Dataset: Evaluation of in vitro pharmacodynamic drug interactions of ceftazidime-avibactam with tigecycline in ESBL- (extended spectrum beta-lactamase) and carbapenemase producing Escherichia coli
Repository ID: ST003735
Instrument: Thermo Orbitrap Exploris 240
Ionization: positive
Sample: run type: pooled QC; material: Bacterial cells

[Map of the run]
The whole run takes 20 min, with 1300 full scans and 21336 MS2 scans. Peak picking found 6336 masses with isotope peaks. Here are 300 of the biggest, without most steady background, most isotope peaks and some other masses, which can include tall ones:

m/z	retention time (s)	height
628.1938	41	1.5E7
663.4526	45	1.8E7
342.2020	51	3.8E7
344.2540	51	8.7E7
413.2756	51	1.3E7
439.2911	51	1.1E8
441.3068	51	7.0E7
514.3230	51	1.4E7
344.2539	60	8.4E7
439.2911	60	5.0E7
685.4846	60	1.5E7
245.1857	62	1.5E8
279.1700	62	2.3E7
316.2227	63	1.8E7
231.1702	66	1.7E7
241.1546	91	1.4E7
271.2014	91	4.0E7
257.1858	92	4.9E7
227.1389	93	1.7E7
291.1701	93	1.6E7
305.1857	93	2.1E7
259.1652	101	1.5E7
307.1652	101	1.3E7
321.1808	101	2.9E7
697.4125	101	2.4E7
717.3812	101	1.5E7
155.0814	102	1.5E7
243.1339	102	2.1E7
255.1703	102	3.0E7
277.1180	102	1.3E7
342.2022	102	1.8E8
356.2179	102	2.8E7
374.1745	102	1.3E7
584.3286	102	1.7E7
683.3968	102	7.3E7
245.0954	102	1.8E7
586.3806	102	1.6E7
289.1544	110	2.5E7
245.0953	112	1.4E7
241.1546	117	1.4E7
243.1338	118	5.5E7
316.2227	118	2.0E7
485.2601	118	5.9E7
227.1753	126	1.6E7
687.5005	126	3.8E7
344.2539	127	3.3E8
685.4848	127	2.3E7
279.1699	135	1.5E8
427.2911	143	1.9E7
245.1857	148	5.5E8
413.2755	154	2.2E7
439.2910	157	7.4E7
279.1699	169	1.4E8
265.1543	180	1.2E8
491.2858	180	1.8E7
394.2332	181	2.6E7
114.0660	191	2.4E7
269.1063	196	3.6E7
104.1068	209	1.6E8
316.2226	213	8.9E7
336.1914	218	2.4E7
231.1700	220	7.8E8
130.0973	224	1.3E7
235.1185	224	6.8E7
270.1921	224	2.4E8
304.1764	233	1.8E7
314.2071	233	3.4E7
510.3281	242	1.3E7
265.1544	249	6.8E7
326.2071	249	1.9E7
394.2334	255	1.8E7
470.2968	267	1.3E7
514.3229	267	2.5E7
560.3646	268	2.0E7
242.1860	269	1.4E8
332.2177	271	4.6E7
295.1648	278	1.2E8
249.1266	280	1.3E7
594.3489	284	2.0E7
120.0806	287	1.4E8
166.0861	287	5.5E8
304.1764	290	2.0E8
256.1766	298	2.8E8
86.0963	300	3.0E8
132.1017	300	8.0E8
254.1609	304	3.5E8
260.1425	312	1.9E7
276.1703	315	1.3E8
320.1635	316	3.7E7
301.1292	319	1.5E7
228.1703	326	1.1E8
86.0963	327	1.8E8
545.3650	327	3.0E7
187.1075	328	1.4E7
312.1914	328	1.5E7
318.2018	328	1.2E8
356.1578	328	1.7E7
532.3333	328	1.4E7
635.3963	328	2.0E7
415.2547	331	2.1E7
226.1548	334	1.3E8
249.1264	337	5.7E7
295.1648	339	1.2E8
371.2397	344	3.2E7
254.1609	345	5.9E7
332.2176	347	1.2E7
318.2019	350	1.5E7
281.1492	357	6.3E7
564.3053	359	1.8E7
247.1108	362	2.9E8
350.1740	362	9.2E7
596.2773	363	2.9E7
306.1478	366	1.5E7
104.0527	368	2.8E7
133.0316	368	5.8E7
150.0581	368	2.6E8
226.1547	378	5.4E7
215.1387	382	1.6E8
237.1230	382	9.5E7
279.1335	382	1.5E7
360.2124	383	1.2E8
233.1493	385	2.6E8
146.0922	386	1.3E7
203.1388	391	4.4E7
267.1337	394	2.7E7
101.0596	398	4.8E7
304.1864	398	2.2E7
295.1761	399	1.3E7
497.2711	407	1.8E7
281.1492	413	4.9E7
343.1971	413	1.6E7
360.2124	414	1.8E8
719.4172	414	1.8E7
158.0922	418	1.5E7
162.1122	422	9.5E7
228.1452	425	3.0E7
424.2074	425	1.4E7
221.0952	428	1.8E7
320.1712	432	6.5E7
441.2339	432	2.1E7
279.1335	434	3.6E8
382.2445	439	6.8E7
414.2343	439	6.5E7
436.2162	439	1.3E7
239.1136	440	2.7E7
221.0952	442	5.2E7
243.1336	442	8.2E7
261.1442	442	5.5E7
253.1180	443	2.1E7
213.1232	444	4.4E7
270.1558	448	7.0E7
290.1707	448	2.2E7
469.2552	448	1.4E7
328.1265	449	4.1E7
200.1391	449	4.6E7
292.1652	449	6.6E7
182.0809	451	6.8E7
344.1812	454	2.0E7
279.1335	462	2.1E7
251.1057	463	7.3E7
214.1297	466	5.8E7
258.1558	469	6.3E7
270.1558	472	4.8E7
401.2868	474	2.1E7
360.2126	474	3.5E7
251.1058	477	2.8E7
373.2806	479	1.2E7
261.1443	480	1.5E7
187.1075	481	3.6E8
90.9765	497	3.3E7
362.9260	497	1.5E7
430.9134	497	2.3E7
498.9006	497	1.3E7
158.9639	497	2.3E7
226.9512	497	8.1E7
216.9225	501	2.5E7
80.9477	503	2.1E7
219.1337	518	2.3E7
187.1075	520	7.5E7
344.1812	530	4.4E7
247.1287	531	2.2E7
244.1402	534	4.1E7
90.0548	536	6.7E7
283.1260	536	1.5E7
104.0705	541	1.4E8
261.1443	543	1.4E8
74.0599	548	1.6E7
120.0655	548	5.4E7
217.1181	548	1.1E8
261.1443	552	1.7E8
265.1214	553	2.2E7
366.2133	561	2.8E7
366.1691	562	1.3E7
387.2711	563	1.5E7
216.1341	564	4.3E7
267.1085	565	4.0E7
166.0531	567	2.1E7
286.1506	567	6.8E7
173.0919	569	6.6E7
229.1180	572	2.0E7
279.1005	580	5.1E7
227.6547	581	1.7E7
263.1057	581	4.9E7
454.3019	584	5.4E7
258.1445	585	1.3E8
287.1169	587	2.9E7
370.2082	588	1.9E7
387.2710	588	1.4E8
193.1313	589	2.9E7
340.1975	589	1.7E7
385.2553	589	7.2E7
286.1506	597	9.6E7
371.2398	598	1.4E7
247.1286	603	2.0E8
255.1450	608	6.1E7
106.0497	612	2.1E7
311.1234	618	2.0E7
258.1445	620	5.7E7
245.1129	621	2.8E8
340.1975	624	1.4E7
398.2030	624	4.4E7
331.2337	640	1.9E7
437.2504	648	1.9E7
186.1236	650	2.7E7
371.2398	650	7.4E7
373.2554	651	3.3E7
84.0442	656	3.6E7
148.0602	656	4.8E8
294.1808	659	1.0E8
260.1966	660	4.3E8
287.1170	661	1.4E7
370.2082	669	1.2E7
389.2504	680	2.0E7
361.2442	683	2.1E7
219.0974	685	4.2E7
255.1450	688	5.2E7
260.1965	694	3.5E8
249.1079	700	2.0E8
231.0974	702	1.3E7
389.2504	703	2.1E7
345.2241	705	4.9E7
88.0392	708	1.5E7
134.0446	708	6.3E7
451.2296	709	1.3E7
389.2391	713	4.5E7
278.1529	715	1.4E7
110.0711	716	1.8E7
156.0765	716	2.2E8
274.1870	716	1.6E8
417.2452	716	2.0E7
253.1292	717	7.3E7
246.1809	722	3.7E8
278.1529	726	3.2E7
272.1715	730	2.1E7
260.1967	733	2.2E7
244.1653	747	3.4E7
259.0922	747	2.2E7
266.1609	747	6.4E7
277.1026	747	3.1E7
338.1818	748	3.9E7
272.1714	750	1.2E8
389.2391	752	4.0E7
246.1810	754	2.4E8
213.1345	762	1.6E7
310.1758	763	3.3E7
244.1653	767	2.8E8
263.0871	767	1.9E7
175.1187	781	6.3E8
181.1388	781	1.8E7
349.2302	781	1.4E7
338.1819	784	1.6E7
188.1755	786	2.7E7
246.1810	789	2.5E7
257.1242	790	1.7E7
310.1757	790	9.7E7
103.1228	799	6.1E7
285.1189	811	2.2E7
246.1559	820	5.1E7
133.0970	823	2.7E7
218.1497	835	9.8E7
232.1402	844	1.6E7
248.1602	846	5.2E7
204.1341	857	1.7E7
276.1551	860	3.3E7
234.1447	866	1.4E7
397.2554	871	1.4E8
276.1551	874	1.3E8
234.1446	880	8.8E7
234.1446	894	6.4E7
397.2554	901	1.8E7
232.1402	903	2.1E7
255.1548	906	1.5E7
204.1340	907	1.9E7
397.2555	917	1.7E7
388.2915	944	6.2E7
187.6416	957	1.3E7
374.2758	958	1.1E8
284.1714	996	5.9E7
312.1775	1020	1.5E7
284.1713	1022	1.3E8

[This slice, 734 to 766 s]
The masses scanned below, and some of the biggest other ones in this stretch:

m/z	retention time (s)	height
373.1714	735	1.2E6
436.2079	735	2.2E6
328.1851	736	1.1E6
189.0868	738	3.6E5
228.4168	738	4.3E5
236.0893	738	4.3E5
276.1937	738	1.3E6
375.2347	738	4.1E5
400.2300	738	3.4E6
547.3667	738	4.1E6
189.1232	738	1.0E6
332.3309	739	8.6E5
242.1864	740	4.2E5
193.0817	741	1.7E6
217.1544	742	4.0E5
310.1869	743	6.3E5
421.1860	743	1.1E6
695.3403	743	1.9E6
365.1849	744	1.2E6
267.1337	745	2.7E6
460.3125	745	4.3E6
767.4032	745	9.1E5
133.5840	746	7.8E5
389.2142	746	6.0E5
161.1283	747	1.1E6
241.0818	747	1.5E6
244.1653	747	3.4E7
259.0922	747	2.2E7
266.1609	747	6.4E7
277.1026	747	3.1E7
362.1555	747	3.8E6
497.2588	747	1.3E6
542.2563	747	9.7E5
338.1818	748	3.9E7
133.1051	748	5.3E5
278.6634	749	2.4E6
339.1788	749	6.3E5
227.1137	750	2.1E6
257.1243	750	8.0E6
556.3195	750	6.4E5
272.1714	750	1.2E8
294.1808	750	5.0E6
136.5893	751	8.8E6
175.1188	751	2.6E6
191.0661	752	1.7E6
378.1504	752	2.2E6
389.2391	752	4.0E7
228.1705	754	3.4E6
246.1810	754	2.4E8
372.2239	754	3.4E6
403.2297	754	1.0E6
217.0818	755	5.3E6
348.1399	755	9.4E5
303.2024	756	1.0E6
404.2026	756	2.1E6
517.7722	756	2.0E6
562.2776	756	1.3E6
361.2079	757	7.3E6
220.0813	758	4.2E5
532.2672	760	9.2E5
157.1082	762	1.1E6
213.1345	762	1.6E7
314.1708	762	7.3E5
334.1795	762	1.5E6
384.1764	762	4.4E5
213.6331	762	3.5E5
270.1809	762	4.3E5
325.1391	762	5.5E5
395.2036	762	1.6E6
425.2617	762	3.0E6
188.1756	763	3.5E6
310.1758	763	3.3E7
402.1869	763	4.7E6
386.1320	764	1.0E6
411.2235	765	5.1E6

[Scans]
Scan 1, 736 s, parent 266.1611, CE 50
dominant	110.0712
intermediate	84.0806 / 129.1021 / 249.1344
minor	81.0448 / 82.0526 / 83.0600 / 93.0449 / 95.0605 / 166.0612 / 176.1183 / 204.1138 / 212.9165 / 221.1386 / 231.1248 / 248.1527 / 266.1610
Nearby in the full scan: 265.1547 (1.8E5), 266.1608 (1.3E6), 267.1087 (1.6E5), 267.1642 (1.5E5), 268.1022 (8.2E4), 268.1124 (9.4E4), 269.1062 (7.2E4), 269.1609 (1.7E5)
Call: Ion formula C12H20N5O2+; adduct and structure open. Class: Carboxylic acids and derivatives.
Assigned peaks: 83.0600 C4H7N2+ loss of C8H13N3O2; 84.0806 C5H10N+ loss of C7H10N4O2; 110.0712 C5H8N3+ loss of C7H12N2O2; 129.1021 C6H13N2O+ loss of C6H7N3O; 176.1183 C10H14N3+ loss of C2H6N2O2; 249.1344 C12H17N4O2+ loss of NH3; 266.1610 precursor

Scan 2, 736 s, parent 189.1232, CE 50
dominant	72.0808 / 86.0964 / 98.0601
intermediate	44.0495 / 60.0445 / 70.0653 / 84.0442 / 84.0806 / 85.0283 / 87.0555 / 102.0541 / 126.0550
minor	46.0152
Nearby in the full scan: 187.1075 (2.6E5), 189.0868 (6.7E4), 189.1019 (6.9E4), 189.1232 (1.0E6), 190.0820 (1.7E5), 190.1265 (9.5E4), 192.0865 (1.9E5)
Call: Ion formula C8H17N2O3+; adduct and structure open. Class: Carboxylic acids and derivatives. May be an in-source fragment.
Assigned peaks: 44.0495 C2H6N+ loss of C6H11NO3; 60.0445 C2H6NO+ loss of C6H11NO2; 70.0653 C4H8N+ loss of C4H9NO3; 72.0808 C4H10N+ loss of C4H7NO3; 84.0442 C4H6NO+ loss of C4H11NO2; 84.0806 C5H10N+ loss of C3H7NO3; 85.0283 C4H5O2+ loss of C4H12N2O; 86.0964 C5H12N+ loss of C3H5NO3; 87.0555 C3H7N2O+ loss of C5H10O2; 98.0601 C5H8NO+ loss of C3H9NO2; 102.0541 C4H8NO2+ loss of C4H9NO; 126.0550 C6H8NO2+

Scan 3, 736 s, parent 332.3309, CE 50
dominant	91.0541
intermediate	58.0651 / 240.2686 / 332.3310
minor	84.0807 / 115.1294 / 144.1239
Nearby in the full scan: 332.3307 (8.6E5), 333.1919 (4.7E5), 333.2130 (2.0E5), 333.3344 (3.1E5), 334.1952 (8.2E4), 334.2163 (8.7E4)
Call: Ion formula C23H42N+; adduct and structure open. Class: Benzene and substituted derivatives.
Assigned peaks: 58.0651 C3H8N+; 84.0807 C5H10N+; 91.0541 C7H7+; 240.2686 C16H34N+ loss of C7H8; 332.3310 precursor

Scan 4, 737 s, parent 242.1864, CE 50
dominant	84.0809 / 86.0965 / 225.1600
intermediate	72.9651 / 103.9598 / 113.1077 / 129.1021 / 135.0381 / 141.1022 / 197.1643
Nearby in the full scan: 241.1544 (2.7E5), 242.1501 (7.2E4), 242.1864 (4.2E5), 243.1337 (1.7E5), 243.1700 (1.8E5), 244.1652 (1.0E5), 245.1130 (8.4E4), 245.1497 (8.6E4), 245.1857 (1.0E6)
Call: Ion C12H24N3O2+, likely [M+H]+ of C12H23N3O2; structure open.
Ranked candidates for C12H23N3O2 [M+H]+: 3-(4-aminobutyl)-6-(2-methylpropyl)piperazine-2,5-dione, CC(C)CC1NC(=O)C(CCCCN)NC1=O: 0.23; 3-(4-aminobutyl)-6-[(2S)-butan-2-yl]piperazine-2,5-dione, CCC(C)C1NC(=O)C(CCCCN)NC1=O (in silico): 0.04; none of these: 0.73
Assigned peaks: 84.0809 C5H10N+ loss of C7H14N2O2; 86.0965 C5H12N+ loss of C7H12N2O2; 113.1077 C6H13N2+ loss of C6H11NO2; 129.1021 C6H13N2O+ loss of C6H11NO; 141.1022 C7H13N2O+ loss of C5H11NO; 197.1643 C11H21N2O+ loss of CH3NO; 225.1600 C12H21N2O2+ loss of NH3

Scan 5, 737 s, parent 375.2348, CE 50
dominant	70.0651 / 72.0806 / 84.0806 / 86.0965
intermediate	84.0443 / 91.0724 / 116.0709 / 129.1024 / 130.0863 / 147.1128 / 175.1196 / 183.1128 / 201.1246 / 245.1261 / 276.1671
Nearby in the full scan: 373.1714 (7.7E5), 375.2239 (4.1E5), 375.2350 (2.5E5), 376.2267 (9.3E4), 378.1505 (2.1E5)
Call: Ion C15H31N6O5+, likely [M+H]+ of C15H30N6O5; structure open. Class: Polypeptides.
Assigned peaks: 70.0651 C4H8N+; 72.0806 C4H10N+; 84.0443 C4H6NO+; 84.0806 C5H10N+; 86.0965 C5H12N+; 116.0709 C5H10NO2+; 129.1024 C6H13N2O+; 130.0863 C6H12NO2+; 147.1128 C6H15N2O2+; 175.1196 C6H15N4O2+; 183.1128 C9H15N2O2+ loss of C6H16N4O3; 276.1671 C10H22N5O4+ loss of C5H9NO

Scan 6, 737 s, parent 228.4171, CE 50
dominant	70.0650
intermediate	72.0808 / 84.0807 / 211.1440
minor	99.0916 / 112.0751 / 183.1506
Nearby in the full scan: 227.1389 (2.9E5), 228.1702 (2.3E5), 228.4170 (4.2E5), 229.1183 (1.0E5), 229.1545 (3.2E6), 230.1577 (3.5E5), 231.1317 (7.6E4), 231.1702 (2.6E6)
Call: No confident formula. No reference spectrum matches.

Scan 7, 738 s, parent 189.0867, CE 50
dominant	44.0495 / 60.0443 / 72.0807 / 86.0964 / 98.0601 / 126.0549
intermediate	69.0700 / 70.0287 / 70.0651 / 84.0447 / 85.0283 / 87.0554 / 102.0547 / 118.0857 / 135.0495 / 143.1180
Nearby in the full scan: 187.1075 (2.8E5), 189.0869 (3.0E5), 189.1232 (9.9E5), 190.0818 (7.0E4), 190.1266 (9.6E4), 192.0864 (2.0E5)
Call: Ion formula C7H13N2O4+; adduct and structure open.
Assigned peaks: 44.0495 C2H6N+ loss of C5H7NO4; 60.0443 C2H6NO+ loss of C5H7NO3; 69.0700 C5H9+ loss of C2H4N2O4; 70.0287 C3H4NO+ loss of C4H9NO3; 70.0651 C4H8N+ loss of C3H5NO4; 72.0807 C4H10N+ loss of C3H3NO4; 84.0447 C4H6NO+ loss of C3H7NO3; 85.0283 C4H5O2+ loss of C3H8N2O2; 86.0964 C5H12N+ loss of C2HNO4; 87.0554 C3H7N2O+ loss of C4H6O3; 98.0601 C5H8NO+ loss of C2H5NO3; 102.0547 C4H8NO2+ loss of C3H5NO2; 118.0857 C5H12NO2+ loss of C2HNO2; 126.0549 C6H8NO2+ loss of CH5NO2

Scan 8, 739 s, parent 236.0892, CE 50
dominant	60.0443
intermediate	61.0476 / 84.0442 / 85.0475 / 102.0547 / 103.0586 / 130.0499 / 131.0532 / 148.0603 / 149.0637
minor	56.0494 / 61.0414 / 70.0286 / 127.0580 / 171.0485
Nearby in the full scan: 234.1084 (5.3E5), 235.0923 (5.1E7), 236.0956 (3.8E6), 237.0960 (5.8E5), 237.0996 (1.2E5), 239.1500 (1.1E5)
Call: Small ions: 148.0603 C5H10NO4+, 130.0499 C5H8NO3+, 102.0547 C4H8NO2+, 84.0442 C4H6NO+, 60.0443 C2H6NO+. No confident formula. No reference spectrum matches. The spectrum may be mixed.

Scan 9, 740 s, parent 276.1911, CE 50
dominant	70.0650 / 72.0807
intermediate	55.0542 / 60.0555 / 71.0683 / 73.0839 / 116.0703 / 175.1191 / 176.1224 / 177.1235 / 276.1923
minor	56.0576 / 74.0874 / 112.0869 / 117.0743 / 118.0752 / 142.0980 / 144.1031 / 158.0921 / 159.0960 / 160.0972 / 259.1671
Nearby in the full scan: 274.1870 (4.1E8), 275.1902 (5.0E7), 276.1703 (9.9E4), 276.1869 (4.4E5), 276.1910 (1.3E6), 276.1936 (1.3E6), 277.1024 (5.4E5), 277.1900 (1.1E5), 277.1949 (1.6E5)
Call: Small ions: 158.0921 C6H12N3O2+, 116.0703 C5H10NO2+, 72.0807 C4H10N+, 70.0650 C4H8N+, 55.0542 C4H7+. No confident formula. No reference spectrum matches. The spectrum may be mixed.

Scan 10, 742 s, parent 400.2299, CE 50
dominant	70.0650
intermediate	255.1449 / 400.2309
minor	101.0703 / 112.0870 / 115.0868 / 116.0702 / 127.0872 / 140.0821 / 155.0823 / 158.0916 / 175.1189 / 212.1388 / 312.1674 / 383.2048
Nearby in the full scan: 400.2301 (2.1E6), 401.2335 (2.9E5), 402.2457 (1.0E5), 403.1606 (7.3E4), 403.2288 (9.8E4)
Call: Ion C16H30N7O5+, likely [M+H]+ of C16H29N7O5; structure open. Class: Polypeptides.
Assigned peaks: 70.0650 C4H8N+; 112.0870 C5H10N3+; 115.0868 C5H11N2O+; 127.0872 C6H11N2O+; 140.0821 C6H10N3O+; 158.0916 C6H12N3O2+; 255.1449 C11H19N4O3+ loss of C5H11N3O2; 400.2309 precursor

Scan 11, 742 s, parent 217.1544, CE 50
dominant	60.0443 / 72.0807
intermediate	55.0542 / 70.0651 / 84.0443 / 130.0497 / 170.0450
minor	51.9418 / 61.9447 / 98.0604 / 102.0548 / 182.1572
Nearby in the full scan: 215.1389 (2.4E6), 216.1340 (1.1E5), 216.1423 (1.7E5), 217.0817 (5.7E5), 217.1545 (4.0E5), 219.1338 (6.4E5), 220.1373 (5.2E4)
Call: Ion C10H21N2O3+, likely [M+H]+ of C10H20N2O3; structure open. Class: Carboxylic acids and derivatives.
Assigned peaks: 55.0542 C4H7+ loss of C6H14N2O3; 60.0443 C2H6NO+ loss of C8H15NO2; 70.0651 C4H8N+ loss of C6H13NO3; 72.0807 C4H10N+ loss of C6H11NO3; 84.0443 C4H6NO+ loss of C6H15NO2; 98.0604 C5H8NO+ loss of C5H13NO2; 102.0548 C4H8NO2+ loss of C6H13NO; 130.0497 C5H8NO3+ loss of C5H13N

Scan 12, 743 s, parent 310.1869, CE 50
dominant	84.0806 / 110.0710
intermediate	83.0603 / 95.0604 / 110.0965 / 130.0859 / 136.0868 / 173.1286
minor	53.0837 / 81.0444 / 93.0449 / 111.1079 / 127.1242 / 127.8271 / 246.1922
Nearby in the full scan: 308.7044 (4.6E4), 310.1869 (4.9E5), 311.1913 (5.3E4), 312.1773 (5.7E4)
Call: Ion formula probably C14H24N5O3+.
Ranked candidates for C14H25N5O4 [M+H-H2O]+: NC(CCCCNCCNC(Cc1cnc[nH]1)C(=O)O)C(=O)O (in silico): 0.08; NCCCCC(NCCNC(Cc1cnc[nH]1)C(=O)O)C(=O)O (in silico): 0.03; none of these: 0.89
Assigned peaks: 81.0444 C4H5N2+; 83.0603 C4H7N2+; 84.0806 C5H10N+; 93.0449 C5H5N2+; 95.0604 C5H7N2+; 110.0710 C5H8N3+; 110.0965 C7H12N+; 130.0859 C6H12NO2+ loss of C8H12N4O; 136.0868 C7H10N3+ loss of C7H14N2O3; 173.1286 C8H17N2O2+ loss of C6H7N3O

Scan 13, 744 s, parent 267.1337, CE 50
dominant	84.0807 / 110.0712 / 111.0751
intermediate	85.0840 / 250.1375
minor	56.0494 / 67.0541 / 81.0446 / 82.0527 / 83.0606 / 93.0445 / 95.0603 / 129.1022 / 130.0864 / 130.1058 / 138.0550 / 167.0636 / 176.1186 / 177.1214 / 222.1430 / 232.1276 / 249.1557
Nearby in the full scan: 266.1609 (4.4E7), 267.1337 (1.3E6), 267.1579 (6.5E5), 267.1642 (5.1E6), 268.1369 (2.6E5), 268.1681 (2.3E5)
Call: Small ions: 138.0550 C7H8NO2+, 130.0864 C6H12NO2+, 129.1022 C6H13N2O+, 110.0712 C5H8N3+, 84.0807 C5H10N+, 83.0606 C4H7N2+, 56.0494 C3H6N+. No confident formula. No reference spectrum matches. The spectrum may be mixed.

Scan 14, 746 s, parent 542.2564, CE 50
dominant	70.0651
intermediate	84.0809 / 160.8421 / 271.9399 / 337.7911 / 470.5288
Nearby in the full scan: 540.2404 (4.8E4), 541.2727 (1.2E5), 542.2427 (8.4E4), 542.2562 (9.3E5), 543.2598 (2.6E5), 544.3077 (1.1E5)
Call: Small ions: 84.0809 C5H10N+, 70.0651 C4H8N+. No confident formula. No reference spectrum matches.

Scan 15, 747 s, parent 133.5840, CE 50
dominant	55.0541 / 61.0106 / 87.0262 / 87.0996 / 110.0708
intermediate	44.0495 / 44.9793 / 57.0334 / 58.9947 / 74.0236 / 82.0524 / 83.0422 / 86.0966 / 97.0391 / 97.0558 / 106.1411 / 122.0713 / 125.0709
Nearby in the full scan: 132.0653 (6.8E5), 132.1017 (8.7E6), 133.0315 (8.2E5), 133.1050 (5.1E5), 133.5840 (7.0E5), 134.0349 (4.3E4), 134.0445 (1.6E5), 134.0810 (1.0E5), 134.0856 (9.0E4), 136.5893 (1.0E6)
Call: No confident formula. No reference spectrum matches. The spectrum may be mixed.

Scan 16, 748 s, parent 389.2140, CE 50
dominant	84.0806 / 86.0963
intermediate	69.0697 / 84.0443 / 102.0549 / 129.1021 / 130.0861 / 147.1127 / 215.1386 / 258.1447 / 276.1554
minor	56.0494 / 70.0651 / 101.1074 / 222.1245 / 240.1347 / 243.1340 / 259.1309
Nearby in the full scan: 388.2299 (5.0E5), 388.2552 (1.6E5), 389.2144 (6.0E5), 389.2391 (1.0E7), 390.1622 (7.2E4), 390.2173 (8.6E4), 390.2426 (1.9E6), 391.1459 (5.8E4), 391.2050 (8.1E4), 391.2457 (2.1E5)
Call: Ranked ion formulas (unconfirmed): C15H29N6O6+, score 0.67. If right, neutral C15H28N6O6, [M+H]+. If C15H29N6O6+: fragment formulas: 276.1554 C11H22N3O5+, 258.1447 C11H20N3O4+, 243.1340 C11H19N2O4+, 240.1347 C11H18N3O3+, 215.1386 C10H19N2O3+, 147.1127 C6H15N2O2+, 130.0861 C6H12NO2+, 129.1021 C6H13N2O+, 102.0549 C4H8NO2+, 86.0963 C5H12N+, 84.0806 C5H10N+, 84.0443 C4H6NO+, 70.0651 C4H8N+, 69.0697 C5H9+. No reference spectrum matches. The spectrum may be mixed.

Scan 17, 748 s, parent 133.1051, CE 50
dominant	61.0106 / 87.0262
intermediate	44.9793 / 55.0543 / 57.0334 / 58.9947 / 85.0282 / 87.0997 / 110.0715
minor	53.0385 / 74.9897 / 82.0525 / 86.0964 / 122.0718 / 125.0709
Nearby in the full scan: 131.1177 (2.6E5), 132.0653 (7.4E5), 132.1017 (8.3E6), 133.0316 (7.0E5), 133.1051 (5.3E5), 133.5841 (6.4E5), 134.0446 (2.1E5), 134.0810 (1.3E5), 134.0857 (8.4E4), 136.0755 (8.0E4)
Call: Ion formula C6H14NO2+; adduct and structure open. The selected precursor is its M+1 isotope peak. The spectrum may be mixed.

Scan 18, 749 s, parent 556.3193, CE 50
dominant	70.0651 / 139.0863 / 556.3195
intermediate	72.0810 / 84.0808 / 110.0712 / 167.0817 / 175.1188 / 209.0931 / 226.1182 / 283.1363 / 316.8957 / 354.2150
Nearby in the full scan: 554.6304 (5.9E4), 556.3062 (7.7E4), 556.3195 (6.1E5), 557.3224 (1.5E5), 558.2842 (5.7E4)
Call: Ion C23H42N9O7+, likely [M+H]+ of C23H41N9O7; structure open. Class: Polypeptides.
Assigned peaks: 70.0651 C4H8N+; 72.0810 C4H10N+; 84.0808 C5H10N+; 110.0712 C5H8N3+; 139.0863 C7H11N2O+; 167.0817 C8H11N2O2+; 175.1188 C6H15N4O2+; 226.1182 C10H16N3O3+; 283.1363 C7H19N6O6+; 354.2150 C18H30N2O5+•; 556.3195 precursor

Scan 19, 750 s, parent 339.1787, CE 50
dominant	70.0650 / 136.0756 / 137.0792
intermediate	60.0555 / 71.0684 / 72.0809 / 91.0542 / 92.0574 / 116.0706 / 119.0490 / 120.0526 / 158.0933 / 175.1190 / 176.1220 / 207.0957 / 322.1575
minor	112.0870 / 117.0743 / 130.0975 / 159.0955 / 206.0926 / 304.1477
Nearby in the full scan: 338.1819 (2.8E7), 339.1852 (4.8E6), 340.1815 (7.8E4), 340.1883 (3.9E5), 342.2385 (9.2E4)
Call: Small ions: 136.0756 C8H10NO+, 130.0975 C5H12N3O+, 116.0706 C5H10NO2+, 112.0870 C5H10N3+, 91.0542 C7H7+, 72.0809 C4H10N+, 70.0650 C4H8N+. Ranked ion formulas (unconfirmed): C12H28N4O5P+, score 0.35. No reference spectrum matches. The spectrum may be mixed.

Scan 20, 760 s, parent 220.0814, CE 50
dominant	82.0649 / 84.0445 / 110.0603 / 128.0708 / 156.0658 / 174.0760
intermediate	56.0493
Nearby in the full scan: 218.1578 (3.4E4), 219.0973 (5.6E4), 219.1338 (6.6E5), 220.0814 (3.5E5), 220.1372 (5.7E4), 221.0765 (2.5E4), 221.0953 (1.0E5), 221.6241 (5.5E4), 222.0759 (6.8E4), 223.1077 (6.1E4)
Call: [M+H]+ of C8H13NO6; best candidate, uncertain: 2-(1-carboxyethylamino)pentanedioic acid, CC(NC(CCC(=O)O)C(=O)O)C(=O)O. Class: Carboxylic acids and derivatives.
Ranked candidates for C8H13NO6 [M+H]+: 2-(1-carboxyethylamino)pentanedioic acid, CC(NC(CCC(=O)O)C(=O)O)C(=O)O: 0.58; none of these: 0.42
Assigned peaks: 56.0493 C3H6N+ loss of C5H8O6; 82.0649 C5H8N+ loss of C3H6O6; 84.0445 C4H6NO+ loss of C4H8O5; 110.0603 C6H8NO+ loss of C2H6O5; 128.0708 C6H10NO2+ loss of C2H4O4; 156.0658 C7H10NO3+ loss of CH2O2 + H2O; 174.0760 C7H12NO4+ loss of CH2O2

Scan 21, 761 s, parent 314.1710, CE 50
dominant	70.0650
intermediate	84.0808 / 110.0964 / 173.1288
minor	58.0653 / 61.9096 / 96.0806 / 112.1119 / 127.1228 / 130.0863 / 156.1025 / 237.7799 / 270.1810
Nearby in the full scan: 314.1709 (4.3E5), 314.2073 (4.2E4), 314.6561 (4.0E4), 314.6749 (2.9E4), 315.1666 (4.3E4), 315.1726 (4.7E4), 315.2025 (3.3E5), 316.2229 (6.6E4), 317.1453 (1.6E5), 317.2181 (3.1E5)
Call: Ion C14H24N3O5+, likely [M+H]+ of C14H23N3O5; structure open. Class: Carboxylic acids and derivatives.
Assigned peaks: 58.0653 C3H8N+; 70.0650 C4H8N+; 84.0808 C5H10N+; 96.0806 C6H10N+; 110.0964 C7H12N+; 112.1119 C7H14N+; 127.1228 C7H15N2+ loss of C7H9NO5; 130.0863 C6H12NO2+ loss of C8H12N2O3; 173.1288 C8H17N2O2+ loss of C6H7NO3

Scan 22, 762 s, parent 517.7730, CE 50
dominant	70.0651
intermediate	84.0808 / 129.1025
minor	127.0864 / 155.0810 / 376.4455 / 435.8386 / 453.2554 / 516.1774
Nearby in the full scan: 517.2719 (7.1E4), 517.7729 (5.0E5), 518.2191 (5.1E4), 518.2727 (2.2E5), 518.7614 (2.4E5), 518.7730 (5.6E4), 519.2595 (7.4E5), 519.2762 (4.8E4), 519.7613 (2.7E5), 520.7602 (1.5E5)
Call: Small ions: 155.0810 C7H11N2O2+, 129.1025 C6H13N2O+, 127.0864 C6H11N2O+, 84.0808 C5H10N+, 70.0651 C4H8N+. No confident formula. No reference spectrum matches.

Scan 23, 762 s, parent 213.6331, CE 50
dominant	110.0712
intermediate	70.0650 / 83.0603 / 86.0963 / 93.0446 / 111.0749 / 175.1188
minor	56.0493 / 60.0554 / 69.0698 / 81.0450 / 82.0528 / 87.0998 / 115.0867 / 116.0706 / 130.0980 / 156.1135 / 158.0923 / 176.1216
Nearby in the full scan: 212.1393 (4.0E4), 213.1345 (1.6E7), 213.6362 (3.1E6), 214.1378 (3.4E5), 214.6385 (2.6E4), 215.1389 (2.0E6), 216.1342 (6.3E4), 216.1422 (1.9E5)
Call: No confident formula. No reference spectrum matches. The spectrum may be mixed.

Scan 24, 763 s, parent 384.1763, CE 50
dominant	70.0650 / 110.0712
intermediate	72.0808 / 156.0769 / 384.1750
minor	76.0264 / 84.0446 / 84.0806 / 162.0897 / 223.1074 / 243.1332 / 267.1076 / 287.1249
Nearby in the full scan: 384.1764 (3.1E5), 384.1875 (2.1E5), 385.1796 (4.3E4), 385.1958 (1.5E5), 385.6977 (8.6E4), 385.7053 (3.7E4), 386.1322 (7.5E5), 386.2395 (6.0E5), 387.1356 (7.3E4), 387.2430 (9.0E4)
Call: Ion formula probably C17H26N3O7+.
Assigned peaks: 70.0650 C4H8N+; 72.0808 C4H10N+; 84.0446 C4H6NO+; 84.0806 C5H10N+; 110.0712 C5H8N3+; 156.0769 C6H10N3O2+; 223.1074 C11H15N2O3+ loss of C6H11NO4; 243.1332 C11H19N2O4+ loss of C6H7NO3; 384.1750 precursor

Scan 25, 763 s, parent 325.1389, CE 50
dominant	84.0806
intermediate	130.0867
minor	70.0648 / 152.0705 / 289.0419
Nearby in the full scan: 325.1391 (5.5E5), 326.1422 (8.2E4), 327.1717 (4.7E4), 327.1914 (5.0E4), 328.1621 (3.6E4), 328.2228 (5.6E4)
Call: Ion formula probably C15H21N2O6+.
Assigned peaks: 70.0648 C4H8N+; 84.0806 C5H10N+; 130.0867 C6H12NO2+ loss of C9H9NO4; 152.0705 C8H10NO2+ loss of C7H11NO4

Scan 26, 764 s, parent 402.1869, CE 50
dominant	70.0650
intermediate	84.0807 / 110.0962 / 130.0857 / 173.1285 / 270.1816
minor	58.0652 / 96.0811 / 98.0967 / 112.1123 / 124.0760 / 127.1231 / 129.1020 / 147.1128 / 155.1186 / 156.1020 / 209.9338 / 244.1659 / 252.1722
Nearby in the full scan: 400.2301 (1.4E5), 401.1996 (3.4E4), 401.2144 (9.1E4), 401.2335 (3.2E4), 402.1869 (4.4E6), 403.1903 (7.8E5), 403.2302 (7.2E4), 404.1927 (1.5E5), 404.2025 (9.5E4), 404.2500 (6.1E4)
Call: Ranked ion formulas (unconfirmed): C17H28N3O8+, score 0.77. If right, neutral C17H27N3O8, [M+H]+. If C17H28N3O8+: fragment formulas: 270.1816 C13H24N3O3+, 244.1659 C11H22N3O3+, 173.1285 C8H17N2O2+, 156.1020 C8H14NO2+, 130.0857 C6H12NO2+, 127.1231 C7H15N2+, 112.1123 C7H14N+, 110.0962 C7H12N+, 96.0811 C6H10N+, 84.0807 C5H10N+, 70.0650 C4H8N+, 58.0652 C3H8N+. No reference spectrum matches.

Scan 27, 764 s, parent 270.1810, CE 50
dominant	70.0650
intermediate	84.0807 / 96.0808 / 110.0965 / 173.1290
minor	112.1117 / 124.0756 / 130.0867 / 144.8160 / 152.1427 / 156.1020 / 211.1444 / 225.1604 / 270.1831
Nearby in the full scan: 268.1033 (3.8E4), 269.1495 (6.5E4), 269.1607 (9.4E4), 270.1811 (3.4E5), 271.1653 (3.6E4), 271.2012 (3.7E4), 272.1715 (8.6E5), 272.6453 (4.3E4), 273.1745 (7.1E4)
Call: Ion formula probably C13H24N3O3+.
Assigned peaks: 70.0650 C4H8N+; 84.0807 C5H10N+ loss of C8H14N2O3; 96.0808 C6H10N+ loss of C7H14N2O3; 110.0965 C7H12N+ loss of C6H12N2O3; 112.1117 C7H14N+ loss of C6H10N2O3; 124.0756 C7H10NO+ loss of C6H14N2O2; 130.0867 C6H12NO2+ loss of C7H12N2O; 152.1427 C10H18N+ loss of C3H6N2O3; 156.1020 C8H14NO2+ loss of C5H10N2O; 173.1290 C8H17N2O2+ loss of C5H7NO; 211.1444 C11H19N2O2+ loss of C2H5NO; 225.1604 C12H21N2O2+ loss of CH3NO; 270.1831 precursor

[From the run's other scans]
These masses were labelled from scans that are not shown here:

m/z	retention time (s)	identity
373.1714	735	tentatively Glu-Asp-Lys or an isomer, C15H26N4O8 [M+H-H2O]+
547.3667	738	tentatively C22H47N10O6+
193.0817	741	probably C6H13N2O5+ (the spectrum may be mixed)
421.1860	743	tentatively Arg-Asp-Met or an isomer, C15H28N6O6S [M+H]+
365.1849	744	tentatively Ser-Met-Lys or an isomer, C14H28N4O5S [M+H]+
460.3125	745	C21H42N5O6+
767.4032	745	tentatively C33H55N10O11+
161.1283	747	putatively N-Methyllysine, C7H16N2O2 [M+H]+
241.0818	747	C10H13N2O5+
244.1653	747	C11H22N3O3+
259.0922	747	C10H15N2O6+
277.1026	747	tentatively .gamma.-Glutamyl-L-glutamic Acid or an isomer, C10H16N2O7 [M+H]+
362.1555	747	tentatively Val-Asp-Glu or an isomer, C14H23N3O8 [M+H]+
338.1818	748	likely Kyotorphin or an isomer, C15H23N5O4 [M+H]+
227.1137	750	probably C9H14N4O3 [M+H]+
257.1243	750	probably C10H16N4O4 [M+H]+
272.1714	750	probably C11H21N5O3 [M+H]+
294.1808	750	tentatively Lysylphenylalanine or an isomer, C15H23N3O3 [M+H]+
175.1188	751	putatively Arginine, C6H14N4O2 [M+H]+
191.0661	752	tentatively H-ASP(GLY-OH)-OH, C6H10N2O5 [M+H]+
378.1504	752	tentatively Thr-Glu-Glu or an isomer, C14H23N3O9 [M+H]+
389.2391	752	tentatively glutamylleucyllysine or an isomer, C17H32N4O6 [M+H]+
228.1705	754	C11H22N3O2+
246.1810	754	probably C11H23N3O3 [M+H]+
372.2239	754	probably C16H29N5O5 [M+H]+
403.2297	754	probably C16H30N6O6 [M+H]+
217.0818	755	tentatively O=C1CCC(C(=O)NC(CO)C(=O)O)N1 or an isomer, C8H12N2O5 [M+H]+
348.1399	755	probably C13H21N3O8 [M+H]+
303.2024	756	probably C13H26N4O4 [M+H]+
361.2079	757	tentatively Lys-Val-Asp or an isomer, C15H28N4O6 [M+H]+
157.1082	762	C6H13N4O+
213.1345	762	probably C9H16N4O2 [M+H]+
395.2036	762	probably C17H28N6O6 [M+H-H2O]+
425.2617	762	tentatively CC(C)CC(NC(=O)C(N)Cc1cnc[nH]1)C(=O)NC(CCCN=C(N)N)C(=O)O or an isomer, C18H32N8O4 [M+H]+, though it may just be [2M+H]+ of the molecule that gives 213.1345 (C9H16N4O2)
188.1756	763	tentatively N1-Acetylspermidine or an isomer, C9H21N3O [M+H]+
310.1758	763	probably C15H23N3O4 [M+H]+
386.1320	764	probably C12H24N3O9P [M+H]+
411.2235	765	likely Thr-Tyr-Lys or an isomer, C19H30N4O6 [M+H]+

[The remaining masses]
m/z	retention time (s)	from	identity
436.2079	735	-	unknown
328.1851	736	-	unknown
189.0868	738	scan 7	C7H13N2O4+
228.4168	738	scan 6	unknown
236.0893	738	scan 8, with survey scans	probably an isotope peak of 235.0922
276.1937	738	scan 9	unknown
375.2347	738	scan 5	probably C15H30N6O5 [M+H]+
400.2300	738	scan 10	probably C16H29N7O5 [M+H]+
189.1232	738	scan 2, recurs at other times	C8H17N2O3+ (perhaps background, or a peak's tail)
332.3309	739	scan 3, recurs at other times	C23H42N+ (perhaps background, or a peak's tail)
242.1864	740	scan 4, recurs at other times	probably C12H23N3O2 [M+H]+ (perhaps background, or a peak's tail)
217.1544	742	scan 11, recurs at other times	probably C10H20N2O3 [M+H]+ (perhaps background, or a peak's tail)
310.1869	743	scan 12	tentatively C14H24N5O3+
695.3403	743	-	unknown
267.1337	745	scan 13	unknown
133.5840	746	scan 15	unknown
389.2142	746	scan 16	unknown
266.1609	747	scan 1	C12H20N5O2+
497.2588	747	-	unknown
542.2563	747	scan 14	unknown
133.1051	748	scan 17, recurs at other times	perhaps an isotope peak of C6H14NO2+ (perhaps background, or a peak's tail)
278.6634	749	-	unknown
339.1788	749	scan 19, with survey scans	probably an isotope peak of 338.1818
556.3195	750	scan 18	probably C23H41N9O7 [M+H]+
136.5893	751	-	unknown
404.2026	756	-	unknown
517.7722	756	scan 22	unknown
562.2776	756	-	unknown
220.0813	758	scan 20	tentatively 2-(1-carboxyethylamino)pentanedioic acid, C8H13NO6 [M+H]+
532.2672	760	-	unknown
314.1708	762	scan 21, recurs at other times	probably C14H23N3O5 [M+H]+ (perhaps background, or a peak's tail)
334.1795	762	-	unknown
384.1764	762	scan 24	tentatively C17H26N3O7+
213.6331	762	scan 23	unknown
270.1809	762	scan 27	tentatively C13H24N3O3+
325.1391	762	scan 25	tentatively C15H21N2O6+
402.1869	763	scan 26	unknown